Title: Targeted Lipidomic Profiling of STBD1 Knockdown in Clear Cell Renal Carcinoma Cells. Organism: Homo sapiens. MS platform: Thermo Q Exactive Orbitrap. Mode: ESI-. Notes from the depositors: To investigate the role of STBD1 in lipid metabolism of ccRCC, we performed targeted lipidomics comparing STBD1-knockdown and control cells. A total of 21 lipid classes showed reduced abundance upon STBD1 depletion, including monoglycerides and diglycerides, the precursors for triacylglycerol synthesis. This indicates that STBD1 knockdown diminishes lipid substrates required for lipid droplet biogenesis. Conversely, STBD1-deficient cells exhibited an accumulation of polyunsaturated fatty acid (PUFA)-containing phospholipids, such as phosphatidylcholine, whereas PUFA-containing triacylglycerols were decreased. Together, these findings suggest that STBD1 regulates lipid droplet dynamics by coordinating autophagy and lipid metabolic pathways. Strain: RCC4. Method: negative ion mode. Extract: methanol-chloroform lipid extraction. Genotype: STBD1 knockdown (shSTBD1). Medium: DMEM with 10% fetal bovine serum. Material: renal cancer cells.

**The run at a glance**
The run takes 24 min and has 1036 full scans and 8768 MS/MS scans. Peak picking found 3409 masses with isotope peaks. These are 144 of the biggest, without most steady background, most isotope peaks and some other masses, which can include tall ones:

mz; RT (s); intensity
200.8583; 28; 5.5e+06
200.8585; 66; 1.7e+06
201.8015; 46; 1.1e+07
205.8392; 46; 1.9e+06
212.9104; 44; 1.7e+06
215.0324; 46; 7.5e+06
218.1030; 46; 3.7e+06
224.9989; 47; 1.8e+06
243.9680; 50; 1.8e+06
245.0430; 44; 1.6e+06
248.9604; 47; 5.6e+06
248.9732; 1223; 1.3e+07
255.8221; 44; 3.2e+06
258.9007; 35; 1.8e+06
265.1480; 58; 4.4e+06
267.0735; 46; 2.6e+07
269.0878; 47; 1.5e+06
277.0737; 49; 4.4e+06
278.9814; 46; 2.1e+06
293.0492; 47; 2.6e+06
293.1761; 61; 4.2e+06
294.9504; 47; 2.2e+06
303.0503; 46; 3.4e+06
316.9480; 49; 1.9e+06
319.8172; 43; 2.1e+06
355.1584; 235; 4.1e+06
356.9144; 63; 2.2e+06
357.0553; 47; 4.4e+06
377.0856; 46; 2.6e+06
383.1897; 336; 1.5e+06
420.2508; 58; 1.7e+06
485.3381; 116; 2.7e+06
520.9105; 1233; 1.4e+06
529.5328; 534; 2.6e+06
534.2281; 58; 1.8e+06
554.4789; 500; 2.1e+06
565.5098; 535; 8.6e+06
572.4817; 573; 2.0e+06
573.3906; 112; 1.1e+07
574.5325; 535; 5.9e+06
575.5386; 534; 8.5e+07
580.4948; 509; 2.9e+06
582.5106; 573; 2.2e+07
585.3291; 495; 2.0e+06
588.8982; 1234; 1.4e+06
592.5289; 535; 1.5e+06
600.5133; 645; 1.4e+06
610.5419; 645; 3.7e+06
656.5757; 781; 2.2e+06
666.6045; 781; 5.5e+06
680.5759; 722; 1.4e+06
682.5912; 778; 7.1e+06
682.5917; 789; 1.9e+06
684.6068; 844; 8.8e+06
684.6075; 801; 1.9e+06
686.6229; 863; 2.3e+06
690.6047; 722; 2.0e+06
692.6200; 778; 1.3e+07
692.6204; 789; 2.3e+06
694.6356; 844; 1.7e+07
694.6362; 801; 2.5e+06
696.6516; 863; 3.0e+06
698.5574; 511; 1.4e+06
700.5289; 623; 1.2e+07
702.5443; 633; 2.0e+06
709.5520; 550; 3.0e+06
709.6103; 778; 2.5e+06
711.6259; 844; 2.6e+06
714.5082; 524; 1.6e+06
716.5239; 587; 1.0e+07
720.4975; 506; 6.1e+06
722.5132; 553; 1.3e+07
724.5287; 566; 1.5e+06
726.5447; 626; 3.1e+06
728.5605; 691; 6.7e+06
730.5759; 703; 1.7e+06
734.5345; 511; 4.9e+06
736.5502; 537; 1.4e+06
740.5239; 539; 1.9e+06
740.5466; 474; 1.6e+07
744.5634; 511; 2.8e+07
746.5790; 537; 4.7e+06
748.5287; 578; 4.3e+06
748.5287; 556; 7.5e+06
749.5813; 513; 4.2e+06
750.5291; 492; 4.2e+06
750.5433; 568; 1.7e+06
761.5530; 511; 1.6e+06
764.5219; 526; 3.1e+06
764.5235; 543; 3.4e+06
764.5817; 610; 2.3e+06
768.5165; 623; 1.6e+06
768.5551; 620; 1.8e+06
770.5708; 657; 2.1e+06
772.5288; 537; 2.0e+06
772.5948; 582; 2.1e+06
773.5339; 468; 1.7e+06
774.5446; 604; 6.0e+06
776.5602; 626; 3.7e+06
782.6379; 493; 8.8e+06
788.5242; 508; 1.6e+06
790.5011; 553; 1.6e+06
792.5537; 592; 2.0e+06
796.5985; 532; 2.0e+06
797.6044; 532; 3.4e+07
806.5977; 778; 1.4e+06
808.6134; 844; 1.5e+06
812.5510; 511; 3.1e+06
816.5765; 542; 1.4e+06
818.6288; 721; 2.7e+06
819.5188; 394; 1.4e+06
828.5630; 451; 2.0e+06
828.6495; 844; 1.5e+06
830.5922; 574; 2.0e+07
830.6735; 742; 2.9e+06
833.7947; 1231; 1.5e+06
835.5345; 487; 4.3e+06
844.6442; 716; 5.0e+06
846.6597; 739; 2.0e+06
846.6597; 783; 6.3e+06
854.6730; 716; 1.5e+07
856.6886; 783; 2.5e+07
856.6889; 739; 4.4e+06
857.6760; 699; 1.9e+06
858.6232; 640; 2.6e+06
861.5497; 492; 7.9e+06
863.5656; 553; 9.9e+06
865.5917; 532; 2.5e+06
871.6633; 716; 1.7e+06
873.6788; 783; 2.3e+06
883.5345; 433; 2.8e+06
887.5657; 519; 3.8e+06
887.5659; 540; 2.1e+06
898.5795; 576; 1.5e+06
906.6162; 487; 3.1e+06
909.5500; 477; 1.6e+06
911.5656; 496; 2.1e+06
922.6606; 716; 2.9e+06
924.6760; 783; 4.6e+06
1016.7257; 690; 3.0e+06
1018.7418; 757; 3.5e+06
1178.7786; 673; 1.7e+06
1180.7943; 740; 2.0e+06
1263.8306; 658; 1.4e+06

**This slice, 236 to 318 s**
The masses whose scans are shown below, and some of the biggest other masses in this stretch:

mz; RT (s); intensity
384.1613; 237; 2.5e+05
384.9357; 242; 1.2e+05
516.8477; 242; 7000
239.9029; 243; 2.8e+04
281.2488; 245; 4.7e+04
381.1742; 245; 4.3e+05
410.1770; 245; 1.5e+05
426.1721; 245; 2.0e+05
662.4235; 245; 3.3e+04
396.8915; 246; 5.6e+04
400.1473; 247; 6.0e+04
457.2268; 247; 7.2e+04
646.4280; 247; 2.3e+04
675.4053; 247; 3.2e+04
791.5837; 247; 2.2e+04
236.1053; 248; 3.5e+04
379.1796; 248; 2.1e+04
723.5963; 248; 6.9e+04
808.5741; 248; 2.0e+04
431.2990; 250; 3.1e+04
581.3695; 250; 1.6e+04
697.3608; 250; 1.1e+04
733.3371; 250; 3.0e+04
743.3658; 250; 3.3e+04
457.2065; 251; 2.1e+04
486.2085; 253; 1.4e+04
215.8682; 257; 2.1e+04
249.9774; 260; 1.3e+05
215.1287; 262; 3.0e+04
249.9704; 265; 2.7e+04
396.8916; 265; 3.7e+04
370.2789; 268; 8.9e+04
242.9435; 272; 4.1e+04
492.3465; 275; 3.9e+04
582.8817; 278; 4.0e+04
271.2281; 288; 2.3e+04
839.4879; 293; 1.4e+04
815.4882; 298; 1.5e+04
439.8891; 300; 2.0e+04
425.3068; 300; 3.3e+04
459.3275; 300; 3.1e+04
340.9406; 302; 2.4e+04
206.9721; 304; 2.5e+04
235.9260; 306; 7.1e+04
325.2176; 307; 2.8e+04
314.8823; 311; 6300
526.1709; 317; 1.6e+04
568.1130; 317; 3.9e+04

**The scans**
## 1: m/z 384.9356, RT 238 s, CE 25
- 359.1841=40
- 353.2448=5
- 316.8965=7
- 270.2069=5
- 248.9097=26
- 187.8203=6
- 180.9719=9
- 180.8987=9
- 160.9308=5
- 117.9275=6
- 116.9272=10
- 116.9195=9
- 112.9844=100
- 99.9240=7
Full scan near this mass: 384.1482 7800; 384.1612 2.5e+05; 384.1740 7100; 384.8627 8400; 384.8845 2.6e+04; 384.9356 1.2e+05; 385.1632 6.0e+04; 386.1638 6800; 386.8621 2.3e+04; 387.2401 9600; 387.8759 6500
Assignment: Likely inorganic or metal-containing ion. (p = 0.65)

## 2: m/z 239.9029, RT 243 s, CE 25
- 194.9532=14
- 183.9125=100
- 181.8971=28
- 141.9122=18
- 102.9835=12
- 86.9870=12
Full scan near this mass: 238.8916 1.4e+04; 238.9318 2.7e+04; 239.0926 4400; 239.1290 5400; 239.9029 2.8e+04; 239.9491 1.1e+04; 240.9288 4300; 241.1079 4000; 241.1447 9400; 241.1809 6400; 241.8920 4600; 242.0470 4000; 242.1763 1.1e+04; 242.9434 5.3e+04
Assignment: Likely inorganic or metal-containing ion. (p = 0.80)

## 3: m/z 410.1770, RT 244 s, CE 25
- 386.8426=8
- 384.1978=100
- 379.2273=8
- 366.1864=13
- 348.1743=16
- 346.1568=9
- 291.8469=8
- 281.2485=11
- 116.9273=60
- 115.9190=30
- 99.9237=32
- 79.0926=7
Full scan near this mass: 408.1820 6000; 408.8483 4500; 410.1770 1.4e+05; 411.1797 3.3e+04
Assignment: Probably not a sample metabolite as such: iron adduct ion, FeC17H37NO4Cl-. (p = 0.70)

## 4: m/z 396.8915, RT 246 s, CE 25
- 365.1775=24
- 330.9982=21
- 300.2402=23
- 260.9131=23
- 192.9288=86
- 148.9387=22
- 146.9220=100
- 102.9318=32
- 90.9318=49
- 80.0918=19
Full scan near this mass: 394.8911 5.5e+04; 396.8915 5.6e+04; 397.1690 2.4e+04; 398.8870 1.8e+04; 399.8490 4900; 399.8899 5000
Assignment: Likely inorganic or metal-containing ion. A better scan would help confirm this. (p = 0.78)

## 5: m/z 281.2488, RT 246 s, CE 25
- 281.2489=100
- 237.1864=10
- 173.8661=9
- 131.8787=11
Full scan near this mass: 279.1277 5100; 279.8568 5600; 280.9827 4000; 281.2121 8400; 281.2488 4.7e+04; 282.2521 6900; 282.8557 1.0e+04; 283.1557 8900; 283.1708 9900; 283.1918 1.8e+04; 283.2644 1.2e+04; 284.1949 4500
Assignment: Ion formula C18H33O2-; adduct and structure open.

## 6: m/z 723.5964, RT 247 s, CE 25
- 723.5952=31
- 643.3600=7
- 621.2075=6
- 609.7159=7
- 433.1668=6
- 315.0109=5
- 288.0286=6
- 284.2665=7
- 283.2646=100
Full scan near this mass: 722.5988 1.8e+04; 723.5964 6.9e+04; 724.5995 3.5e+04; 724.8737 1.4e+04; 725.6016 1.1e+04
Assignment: Tentative formulas, best first: C46H80N2O2P-, score 0.18.

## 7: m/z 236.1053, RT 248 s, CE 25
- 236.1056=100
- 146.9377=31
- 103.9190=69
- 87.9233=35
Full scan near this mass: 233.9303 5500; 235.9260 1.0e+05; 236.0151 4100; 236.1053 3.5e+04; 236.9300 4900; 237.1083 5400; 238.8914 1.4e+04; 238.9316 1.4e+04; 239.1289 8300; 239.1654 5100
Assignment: Likely inorganic or metal-containing ion. (p = 0.80) The spectrum may be mixed.

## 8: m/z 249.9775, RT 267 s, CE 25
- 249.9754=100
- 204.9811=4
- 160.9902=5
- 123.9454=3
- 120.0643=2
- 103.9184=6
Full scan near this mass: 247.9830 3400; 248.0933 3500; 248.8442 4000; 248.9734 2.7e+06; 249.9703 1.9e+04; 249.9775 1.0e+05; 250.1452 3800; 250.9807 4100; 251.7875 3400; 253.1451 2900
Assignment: Likely inorganic or metal-containing ion. (p = 0.65)

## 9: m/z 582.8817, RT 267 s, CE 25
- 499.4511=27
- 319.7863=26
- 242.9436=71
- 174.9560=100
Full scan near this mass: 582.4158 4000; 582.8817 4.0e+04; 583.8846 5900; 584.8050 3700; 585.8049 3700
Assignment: Likely inorganic or metal-containing ion. (p = 0.65)

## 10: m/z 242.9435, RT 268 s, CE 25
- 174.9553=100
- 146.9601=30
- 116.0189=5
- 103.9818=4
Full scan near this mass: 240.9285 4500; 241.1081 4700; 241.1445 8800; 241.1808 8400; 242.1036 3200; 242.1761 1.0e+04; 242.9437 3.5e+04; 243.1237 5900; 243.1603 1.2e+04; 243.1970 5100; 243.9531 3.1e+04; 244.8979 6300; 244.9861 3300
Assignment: Likely inorganic or metal-containing ion. (p = 0.65)

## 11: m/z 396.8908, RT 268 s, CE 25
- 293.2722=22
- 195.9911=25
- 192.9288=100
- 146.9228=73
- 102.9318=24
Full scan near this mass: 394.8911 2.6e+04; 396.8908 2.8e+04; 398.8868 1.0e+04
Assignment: Likely inorganic or metal-containing ion. (p = 0.65)

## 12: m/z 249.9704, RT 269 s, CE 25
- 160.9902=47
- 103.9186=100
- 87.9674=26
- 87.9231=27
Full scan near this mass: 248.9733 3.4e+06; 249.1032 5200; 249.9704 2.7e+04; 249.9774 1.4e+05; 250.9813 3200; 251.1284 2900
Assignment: Likely inorganic or metal-containing ion. (p = 0.80) The spectrum may be mixed.

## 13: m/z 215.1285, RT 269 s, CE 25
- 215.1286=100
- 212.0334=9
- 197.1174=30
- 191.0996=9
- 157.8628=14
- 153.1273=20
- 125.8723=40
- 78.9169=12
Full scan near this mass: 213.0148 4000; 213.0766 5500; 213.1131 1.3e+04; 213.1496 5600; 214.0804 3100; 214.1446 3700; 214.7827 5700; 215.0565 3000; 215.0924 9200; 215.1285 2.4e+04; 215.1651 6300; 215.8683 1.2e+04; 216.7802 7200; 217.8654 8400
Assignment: Ion formula C11H19O4-; adduct and structure open. A better scan would help confirm this.

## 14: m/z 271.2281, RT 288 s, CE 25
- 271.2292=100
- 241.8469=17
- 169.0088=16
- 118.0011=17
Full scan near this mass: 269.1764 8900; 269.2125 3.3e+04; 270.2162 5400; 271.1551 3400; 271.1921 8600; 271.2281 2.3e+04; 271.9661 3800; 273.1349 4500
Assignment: Tentative composition C16H31O3-.

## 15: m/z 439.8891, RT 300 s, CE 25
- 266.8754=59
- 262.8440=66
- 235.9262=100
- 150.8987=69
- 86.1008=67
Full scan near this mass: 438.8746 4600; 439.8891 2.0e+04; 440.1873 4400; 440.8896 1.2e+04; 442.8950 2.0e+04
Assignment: Likely inorganic or metal-containing ion. (p = 0.65)

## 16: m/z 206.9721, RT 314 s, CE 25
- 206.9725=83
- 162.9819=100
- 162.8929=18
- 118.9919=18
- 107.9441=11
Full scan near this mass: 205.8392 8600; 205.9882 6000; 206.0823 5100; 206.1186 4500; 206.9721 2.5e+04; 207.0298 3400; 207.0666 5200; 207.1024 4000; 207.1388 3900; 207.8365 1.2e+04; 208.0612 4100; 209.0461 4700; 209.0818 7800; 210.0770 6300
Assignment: Likely inorganic or metal-containing ion. A better scan would help confirm this. (p = 0.78)

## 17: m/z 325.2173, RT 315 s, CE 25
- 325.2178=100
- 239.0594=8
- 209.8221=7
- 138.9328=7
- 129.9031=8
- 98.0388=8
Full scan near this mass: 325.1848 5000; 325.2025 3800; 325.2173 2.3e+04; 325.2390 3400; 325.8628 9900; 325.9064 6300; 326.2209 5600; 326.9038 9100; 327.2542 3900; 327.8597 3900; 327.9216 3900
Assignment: Tentative composition C22H29O2-.

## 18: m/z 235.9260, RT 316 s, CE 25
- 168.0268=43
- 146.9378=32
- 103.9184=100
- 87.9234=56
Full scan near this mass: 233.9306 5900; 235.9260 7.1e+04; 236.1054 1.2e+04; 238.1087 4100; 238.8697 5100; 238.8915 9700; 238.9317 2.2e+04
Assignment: Likely inorganic or metal-containing ion. (p = 0.80)

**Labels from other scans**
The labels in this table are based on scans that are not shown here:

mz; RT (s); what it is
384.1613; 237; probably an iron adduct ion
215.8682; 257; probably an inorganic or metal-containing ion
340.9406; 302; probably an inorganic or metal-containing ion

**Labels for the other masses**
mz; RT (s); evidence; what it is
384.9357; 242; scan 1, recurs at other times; probably an inorganic or metal-containing ion (perhaps background, or a peak's tail)
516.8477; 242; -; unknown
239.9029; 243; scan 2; probably an inorganic or metal-containing ion
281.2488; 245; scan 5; probably C18H33O2-
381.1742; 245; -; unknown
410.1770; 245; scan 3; probably an iron adduct ion
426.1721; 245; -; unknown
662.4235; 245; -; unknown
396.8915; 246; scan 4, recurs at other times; probably an inorganic or metal-containing ion (perhaps background, or a peak's tail)
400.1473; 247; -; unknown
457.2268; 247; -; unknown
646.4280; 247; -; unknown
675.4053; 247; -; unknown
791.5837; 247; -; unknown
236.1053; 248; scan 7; probably an inorganic or metal-containing ion
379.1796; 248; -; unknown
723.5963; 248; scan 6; unknown
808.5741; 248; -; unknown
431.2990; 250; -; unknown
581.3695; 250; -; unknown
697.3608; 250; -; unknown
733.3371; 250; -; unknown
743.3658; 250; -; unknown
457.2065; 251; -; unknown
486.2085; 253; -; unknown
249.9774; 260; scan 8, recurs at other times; probably an inorganic or metal-containing ion (perhaps background, or a peak's tail)
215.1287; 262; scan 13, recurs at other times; probably C11H19O4- (perhaps background, or a peak's tail)
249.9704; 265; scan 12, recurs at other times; probably an inorganic or metal-containing ion (perhaps background, or a peak's tail)
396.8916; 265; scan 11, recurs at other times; probably an inorganic or metal-containing ion (perhaps background, or a peak's tail)
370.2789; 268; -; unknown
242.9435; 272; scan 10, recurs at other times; probably an inorganic or metal-containing ion (perhaps background, or a peak's tail)
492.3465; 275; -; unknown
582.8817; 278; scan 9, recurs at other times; probably an inorganic or metal-containing ion (perhaps background, or a peak's tail)
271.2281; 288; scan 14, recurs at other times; tentatively C16H31O3- (perhaps background, or a peak's tail)
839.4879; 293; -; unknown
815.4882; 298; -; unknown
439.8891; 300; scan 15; probably an inorganic or metal-containing ion
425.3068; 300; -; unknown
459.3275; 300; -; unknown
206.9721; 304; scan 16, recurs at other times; probably an inorganic or metal-containing ion (perhaps background, or a peak's tail)
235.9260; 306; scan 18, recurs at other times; probably an inorganic or metal-containing ion (perhaps background, or a peak's tail)
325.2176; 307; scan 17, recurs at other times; tentatively C22H29O2- (perhaps background, or a peak's tail)
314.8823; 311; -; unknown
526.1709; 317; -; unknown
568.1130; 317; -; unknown